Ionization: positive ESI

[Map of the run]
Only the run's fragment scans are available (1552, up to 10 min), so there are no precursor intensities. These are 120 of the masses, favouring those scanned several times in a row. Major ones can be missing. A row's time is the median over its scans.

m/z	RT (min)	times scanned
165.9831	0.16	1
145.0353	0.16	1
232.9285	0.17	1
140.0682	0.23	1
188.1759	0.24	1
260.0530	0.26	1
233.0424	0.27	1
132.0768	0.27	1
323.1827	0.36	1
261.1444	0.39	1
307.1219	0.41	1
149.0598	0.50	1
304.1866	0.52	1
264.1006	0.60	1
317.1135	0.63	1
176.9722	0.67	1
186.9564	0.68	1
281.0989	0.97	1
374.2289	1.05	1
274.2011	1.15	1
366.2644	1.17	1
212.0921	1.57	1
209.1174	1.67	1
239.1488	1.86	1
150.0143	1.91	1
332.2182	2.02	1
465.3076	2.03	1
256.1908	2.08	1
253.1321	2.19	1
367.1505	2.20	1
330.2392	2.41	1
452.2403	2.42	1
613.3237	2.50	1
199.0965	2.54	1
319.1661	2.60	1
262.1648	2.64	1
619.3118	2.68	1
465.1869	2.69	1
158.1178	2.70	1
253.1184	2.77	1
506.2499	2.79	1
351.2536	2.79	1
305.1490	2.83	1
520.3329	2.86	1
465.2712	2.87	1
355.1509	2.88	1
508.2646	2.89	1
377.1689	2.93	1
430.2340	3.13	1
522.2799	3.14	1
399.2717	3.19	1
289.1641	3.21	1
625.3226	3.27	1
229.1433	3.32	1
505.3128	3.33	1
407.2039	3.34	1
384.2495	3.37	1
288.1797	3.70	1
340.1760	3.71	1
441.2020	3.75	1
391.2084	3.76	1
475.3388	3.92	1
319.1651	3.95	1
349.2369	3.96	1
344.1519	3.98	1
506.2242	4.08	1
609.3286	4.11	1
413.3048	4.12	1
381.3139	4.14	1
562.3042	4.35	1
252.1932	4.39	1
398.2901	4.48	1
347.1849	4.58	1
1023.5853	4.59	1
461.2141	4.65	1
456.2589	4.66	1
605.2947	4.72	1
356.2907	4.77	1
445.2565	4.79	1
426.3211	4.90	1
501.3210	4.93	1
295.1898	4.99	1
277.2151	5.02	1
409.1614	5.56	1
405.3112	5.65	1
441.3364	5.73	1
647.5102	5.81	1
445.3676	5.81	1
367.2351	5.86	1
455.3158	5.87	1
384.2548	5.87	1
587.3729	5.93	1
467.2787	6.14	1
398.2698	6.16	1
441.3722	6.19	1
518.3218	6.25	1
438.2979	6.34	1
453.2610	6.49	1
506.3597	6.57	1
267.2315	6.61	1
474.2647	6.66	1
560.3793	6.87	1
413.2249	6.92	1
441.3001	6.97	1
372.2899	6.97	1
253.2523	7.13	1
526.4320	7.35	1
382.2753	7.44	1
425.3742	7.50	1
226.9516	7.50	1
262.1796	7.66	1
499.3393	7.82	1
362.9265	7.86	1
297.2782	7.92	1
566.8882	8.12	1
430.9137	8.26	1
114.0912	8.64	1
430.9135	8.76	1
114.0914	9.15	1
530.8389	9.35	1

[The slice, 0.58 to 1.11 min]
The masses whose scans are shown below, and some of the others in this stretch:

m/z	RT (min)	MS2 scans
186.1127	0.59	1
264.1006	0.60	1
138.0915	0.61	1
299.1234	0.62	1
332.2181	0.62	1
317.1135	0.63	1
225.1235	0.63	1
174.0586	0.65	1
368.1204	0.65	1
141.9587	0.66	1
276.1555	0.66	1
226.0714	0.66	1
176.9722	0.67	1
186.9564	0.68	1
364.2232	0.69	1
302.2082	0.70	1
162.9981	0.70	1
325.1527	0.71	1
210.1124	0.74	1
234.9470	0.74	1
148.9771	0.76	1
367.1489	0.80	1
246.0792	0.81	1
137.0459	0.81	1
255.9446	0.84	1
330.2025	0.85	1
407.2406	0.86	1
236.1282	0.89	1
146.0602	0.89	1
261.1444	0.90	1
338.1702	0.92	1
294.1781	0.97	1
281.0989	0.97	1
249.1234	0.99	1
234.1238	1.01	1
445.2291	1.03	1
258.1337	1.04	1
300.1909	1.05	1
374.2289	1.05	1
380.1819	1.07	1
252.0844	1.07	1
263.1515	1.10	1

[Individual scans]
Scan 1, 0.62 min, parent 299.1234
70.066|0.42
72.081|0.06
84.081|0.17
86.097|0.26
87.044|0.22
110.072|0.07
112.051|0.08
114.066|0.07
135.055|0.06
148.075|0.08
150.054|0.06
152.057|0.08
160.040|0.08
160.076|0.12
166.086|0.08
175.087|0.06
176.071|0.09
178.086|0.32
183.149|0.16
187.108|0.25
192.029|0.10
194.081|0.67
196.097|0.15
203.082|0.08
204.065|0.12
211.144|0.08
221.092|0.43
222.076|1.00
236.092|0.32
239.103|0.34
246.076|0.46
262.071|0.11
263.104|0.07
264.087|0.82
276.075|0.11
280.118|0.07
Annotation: Tentative composition C13H19N2O6+.
Peak assignments: 70.066: C4H8N+; 72.081: C4H10N+; 84.081: C5H10N+; 86.097: C5H12N+; 87.044: C4H7O2+; 135.055: C7H7N2O+; 148.075: C9H10NO+; 150.054: C8H8NO2+; 160.040: C9H6NO2+; 160.076: C10H10NO+; 166.086: C9H12NO2+; 175.087: C10H11N2O+; 176.071: C10H10NO2+; 178.086: C10H12NO2+; 183.149: C10H19N2O+; 187.108: C8H15N2O3+; 194.081: C10H12NO3+; 196.097: C10H14NO3+; 203.082: C11H11N2O2+; 204.065: C11H10NO3+; 211.144: C11H19N2O2+; 221.092: C11H13N2O3+; 222.076: C11H12NO4+; 236.092: C12H14NO4+; 239.103: C11H15N2O4+; 246.076: C13H12NO4+; 263.104: C13H15N2O4+; 264.087: C13H14NO5+

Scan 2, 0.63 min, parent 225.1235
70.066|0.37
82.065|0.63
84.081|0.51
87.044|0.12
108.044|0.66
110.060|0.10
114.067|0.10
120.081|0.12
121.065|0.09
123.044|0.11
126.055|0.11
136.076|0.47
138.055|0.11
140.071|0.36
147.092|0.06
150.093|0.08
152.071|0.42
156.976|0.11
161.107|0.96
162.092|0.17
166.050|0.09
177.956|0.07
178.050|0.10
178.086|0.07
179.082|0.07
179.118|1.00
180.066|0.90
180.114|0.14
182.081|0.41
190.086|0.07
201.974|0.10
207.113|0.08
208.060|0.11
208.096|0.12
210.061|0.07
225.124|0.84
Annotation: Likely formula C11H16N2O3 ([M+H]+, ion C11H17N2O3+).
Peak assignments: 70.066: C4H8N+; 82.065: C5H8N+; 84.081: C5H10N+; 87.044: C4H7O2+; 108.044: C6H6NO+; 110.060: C6H8NO+; 120.081: C8H10N+; 121.065: C8H9O+; 123.044: C7H7O2+; 126.055: C6H8NO2+; 136.076: C8H10NO+; 138.055: C7H8NO2+; 140.071: C7H10NO2+; 147.092: C9H11N2+; 152.071: C8H10NO2+; 161.107: C10H13N2+; 162.092: C10H12NO+; 166.050: C8H8NO3+; 178.086: C10H12NO2+; 179.082: C9H11N2O2+; 179.118: C10H15N2O+; 180.066: C9H10NO3+; 182.081: C9H12NO3+; 190.086: C11H12NO2+; 207.113: C11H15N2O2+; 208.096: C11H14NO3+; 225.124: precursor

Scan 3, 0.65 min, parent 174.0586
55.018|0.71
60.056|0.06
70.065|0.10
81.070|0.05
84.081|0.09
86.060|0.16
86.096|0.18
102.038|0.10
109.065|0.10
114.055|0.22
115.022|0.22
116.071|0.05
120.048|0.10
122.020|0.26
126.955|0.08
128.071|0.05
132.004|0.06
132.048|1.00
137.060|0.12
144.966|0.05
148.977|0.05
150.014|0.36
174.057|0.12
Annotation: Tentative composition C7H12NO2S+. Another ion of the same compound would help confirm this.
Peak assignments: 55.018: C3H3O+; 70.065: C4H8N+; 81.070: C6H9+; 84.081: C5H10N+; 86.060: C4H8NO+; 86.096: C5H12N+; 102.038: C4H8NS+; 109.065: C7H9O+; 114.055: C5H8NO2+; 115.022: C5H7OS+; 116.071: C5H10NO2+; 120.048: C4H10NOS+; 128.071: C6H10NO2+; 132.048: C5H10NOS+; 174.057: precursor

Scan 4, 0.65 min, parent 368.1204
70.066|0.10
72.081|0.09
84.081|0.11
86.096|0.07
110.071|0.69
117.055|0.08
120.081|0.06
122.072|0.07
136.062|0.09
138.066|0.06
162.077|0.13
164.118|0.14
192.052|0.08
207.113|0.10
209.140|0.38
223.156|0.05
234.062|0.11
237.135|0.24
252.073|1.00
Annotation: Likely formula C14H17N5O7 ([M+H]+, ion C14H18N5O7+). Likely class: Purine nucleosides.
Peak assignments: 70.066: C4H8N+; 72.081: C4H10N+; 84.081: C5H10N+; 86.096: C5H12N+; 110.071: C5H8N3+; 117.055: C5H9O3+; 120.081: C8H10N+; 122.072: C6H8N3+; 136.062: C5H6N5+; 138.066: C6H8N3O+; 162.077: C7H8N5+; 164.118: C9H14N3+; 192.052: C7H6N5O2+; 207.113: C11H15N2O2+; 237.135: C11H17N4O2+; 252.073: C9H10N5O4+
Structure candidates for C14H17N5O7 [M+H]+, most likely first: O=C(O)CC(Nc1ncnc2c1ncn2C1CC(O)C(CO)O1)C(=O)O (in silico): 0.22; none of these: 0.78

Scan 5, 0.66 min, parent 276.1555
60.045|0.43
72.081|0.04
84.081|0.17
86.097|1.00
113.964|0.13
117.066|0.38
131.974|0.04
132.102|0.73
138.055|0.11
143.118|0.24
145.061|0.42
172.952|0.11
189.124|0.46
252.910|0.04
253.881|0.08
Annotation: Likely formula C11H21N3O5 ([M+H]+, ion C11H22N3O5+). Likely class: Carboxylic acids and derivatives.
Peak assignments: 60.045: C2H6NO+; 72.081: C4H10N+; 84.081: C5H10N+; 86.097: C5H12N+; 117.066: C4H9N2O2+; 132.102: C6H14NO2+; 138.055: C7H8NO2+; 143.118: C7H15N2O+; 145.061: C5H9N2O3+; 189.124: C8H17N2O3+
Structure candidates for C11H21N3O5 [M+H]+, most likely first: Ser-Gly-Leu, CC(C)CC(NC(=O)CNC(=O)C(N)CO)C(=O)O: 0.45; Ser-Gly-Ile, CCC(C)C(NC(=O)CNC(=O)C(N)CO)C(=O)O: 0.05; none of these: 0.50

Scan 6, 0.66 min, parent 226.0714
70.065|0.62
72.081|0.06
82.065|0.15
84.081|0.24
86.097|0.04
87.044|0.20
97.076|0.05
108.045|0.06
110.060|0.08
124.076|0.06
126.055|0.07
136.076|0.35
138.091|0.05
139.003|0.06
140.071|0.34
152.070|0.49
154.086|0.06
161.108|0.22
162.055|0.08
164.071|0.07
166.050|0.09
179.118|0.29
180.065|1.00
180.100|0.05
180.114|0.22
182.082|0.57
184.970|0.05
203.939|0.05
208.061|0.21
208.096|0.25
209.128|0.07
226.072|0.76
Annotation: Likely formula C10H11NO5 ([M+H]+, ion C10H12NO5+).
Peak assignments: 70.065: C4H8N+; 82.065: C5H8N+; 87.044: C4H7O2+; 108.045: C6H6NO+; 110.060: C6H8NO+; 124.076: C7H10NO+; 126.055: C6H8NO2+; 136.076: C8H10NO+; 138.091: C8H12NO+; 140.071: C7H10NO2+; 152.070: C8H10NO2+; 154.086: C8H12NO2+; 162.055: C9H8NO2+; 164.071: C9H10NO2+; 166.050: C8H8NO3+; 180.065: C9H10NO3+; 182.082: C9H12NO3+; 208.061: C10H10NO4+; 226.072: precursor

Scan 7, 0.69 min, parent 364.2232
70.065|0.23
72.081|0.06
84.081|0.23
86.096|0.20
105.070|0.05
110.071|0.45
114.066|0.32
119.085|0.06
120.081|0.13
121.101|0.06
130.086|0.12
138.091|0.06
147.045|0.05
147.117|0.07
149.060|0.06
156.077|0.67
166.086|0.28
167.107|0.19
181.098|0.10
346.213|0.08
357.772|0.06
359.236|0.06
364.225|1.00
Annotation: Ion formula C19H30N3O4+; adduct and structure open.
Peak assignments: 70.065: C4H8N+; 72.081: C4H10N+; 84.081: C5H10N+; 86.096: C5H12N+; 105.070: C8H9+; 110.071: C5H8N3+; 114.066: C4H8N3O+; 119.085: C9H11+; 120.081: C8H10N+; 121.101: C9H13+; 130.086: C6H12NO2+; 138.091: C8H12NO+; 147.045: C9H7O2+; 147.117: C11H15+; 149.060: C9H9O2+; 156.077: C6H10N3O2+; 166.086: C9H12NO2+; 167.107: C10H15O2+; 181.098: C9H13N2O2+; 346.213: C19H28N3O3+; 364.225: precursor

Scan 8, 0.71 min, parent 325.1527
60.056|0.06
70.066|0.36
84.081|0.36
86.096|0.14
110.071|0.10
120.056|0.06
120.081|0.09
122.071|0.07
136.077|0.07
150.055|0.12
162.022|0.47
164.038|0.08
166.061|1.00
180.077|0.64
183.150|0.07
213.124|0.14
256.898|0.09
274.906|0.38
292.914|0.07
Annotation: Fragments with one fitting formula: 122.071 C6H8N3+, 120.081 C8H10N+, 110.071 C5H8N3+, 86.096 C5H12N+, 84.081 C5H10N+, 70.066 C4H8N+. Possible markers: 84.081 (lysine or pipecolate immonium), 70.066 (proline immonium). Formula: undetermined. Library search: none.

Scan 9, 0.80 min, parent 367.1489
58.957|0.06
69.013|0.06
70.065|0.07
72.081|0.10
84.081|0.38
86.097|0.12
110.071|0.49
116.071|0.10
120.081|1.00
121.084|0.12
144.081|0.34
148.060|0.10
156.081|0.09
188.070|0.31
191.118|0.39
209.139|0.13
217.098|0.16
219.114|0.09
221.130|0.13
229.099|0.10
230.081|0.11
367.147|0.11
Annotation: Likely formula C17H22N2O7 ([M+H]+, ion C17H23N2O7+). A better scan would help confirm this.
Peak assignments: 70.065: C4H8N+; 72.081: C4H10N+; 84.081: C5H10N+; 86.097: C5H12N+; 116.071: C5H10NO2+; 120.081: C8H10N+; 144.081: C10H10N+; 148.060: C5H10NO4+; 156.081: C11H10N+; 188.070: C11H10NO2+; 191.118: C11H15N2O+; 217.098: C12H13N2O2+; 230.081: C13H12NO3+; 367.147: precursor
Structure candidates for C17H22N2O7 [M+H]+, most likely first: Tryptophan 2-C-mannoside, NC(Cc1c(C2OC(CO)C(O)C(O)C2O)[nH]c2ccccc12)C(=O)O: 0.17; O=C(O)C1Cc2c([nH]c3ccccc23)C(C(O)C(O)C(O)C(O)CO)N1: 0.06; 1-beta-D-Glucopyranosyl-L-tryptophan, NC(Cc1cn(C2OC(CO)C(O)C(O)C2O)c2ccccc12)C(=O)O: 0.03; none of these: 0.74

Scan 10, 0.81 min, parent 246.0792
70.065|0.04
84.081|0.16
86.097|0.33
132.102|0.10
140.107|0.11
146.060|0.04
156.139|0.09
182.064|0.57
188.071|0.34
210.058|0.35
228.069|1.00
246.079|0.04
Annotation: Tentative composition C10H16NO4S+.
Peak assignments: 70.065: C4H8N+; 84.081: C5H10N+; 86.097: C5H12N+; 132.102: C6H14NO2+; 140.107: C8H14NO+; 146.060: C9H8NO+; 182.064: C9H12NOS+; 210.058: C10H12NO2S+; 228.069: C10H14NO3S+; 246.079: precursor

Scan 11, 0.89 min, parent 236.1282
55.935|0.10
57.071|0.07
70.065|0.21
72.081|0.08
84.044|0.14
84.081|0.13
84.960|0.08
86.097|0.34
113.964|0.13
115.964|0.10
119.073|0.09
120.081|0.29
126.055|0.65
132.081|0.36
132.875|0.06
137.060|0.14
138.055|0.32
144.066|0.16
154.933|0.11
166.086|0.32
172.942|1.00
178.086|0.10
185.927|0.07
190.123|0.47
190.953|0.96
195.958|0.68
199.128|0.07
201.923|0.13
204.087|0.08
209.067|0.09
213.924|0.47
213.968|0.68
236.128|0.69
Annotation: Likely formula C13H17NO3 ([M+H]+, ion C13H18NO3+).

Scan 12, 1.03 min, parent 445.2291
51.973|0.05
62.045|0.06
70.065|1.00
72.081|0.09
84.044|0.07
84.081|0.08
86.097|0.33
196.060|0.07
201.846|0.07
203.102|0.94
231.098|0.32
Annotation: Tentative composition C19H33N4O8+.
Peak assignments: 70.065: C4H8N+; 72.081: C4H10N+; 84.044: C4H6NO+; 84.081: C5H10N+; 86.097: C5H12N+; 203.102: C8H15N2O4+; 231.098: C9H15N2O5+

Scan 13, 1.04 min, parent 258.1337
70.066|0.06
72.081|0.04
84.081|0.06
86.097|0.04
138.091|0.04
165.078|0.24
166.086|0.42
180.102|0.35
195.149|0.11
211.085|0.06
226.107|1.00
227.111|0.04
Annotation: Tentative composition C12H20NO5+.
Peak assignments: 70.066: C4H8N+; 72.081: C4H10N+; 84.081: C5H10N+; 86.097: C5H12N+; 138.091: C8H12NO+; 165.078: C9H11NO2+•; 166.086: C9H12NO2+; 180.102: C10H14NO2+; 226.107: C11H16NO4+

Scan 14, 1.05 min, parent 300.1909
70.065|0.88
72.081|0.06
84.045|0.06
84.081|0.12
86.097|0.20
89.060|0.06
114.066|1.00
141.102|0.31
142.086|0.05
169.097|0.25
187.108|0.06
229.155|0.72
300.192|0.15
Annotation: Likely formula C14H25N3O4 ([M+H]+, ion C14H26N3O4+).
Peak assignments: 70.065: C4H8N+; 72.081: C4H10N+; 84.045: C4H6NO+; 84.081: C5H10N+; 86.097: C5H12N+; 114.066: C4H8N3O+; 141.102: C7H13N2O+; 142.086: C7H12NO2+; 169.097: C8H13N2O2+; 187.108: C8H15N2O3+; 229.155: C11H21N2O3+; 300.192: precursor

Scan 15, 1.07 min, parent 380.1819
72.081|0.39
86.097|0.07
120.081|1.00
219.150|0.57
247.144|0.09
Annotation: [M+H]+ of C18H25N3O6; a weak lead is Val-Phe-Asp, CC(C)C(N)C(=O)NC(Cc1ccccc1)C(=O)NC(CC(=O)O)C(=O)O or something close to it. Likely class: Polypeptides.
Peak assignments: 72.081: C4H10N+; 86.097: C5H12N+; 120.081: C8H10N+; 219.150: C13H19N2O+; 247.144: C14H19N2O2+

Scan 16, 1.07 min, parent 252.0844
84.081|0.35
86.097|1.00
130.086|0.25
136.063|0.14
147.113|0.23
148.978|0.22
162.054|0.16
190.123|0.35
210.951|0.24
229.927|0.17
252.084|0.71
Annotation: Fragments with one fitting formula: 147.113 C6H15N2O2+, 130.086 C6H12NO2+, 86.097 C5H12N+, 84.081 C5H10N+. Possible markers: 86.097 (leucine or isoleucine immonium), 84.081 (lysine or pipecolate immonium). Formula: undetermined. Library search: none.

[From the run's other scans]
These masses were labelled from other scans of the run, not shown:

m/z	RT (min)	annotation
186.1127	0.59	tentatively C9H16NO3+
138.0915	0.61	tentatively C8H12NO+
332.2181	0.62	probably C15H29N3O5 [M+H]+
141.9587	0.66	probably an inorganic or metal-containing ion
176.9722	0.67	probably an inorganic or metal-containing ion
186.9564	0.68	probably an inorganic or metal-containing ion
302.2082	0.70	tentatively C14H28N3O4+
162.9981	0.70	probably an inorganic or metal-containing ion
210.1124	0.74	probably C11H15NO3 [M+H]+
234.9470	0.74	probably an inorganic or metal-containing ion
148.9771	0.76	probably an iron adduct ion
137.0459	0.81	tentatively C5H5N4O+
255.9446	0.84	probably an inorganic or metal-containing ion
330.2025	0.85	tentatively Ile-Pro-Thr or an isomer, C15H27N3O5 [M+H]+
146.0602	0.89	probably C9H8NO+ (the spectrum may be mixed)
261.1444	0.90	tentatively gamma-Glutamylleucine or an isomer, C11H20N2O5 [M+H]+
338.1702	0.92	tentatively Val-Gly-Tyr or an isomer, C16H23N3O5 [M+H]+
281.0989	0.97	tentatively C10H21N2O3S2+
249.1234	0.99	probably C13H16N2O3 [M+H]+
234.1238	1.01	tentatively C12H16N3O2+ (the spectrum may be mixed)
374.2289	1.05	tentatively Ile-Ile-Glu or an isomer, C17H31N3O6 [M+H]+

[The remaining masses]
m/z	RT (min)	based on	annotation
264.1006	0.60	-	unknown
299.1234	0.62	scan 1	tentatively C13H19N2O6+
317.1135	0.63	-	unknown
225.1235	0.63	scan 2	probably C11H16N2O3 [M+H]+
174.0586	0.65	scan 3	tentatively C7H12NO2S+
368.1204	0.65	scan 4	probably C14H17N5O7 [M+H]+
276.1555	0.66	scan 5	probably C11H21N3O5 [M+H]+
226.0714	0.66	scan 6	probably C10H11NO5 [M+H]+
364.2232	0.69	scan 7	C19H30N3O4+
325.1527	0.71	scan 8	unknown
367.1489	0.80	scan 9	probably C17H22N2O7 [M+H]+
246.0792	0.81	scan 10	tentatively C10H16NO4S+
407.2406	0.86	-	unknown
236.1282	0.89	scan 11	probably C13H17NO3 [M+H]+
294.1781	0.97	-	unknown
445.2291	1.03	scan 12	tentatively C19H33N4O8+
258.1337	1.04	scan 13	tentatively C12H20NO5+
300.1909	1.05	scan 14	probably C14H25N3O4 [M+H]+
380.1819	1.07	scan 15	tentatively Val-Phe-Asp or an isomer, C18H25N3O6 [M+H]+
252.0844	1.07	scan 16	unknown
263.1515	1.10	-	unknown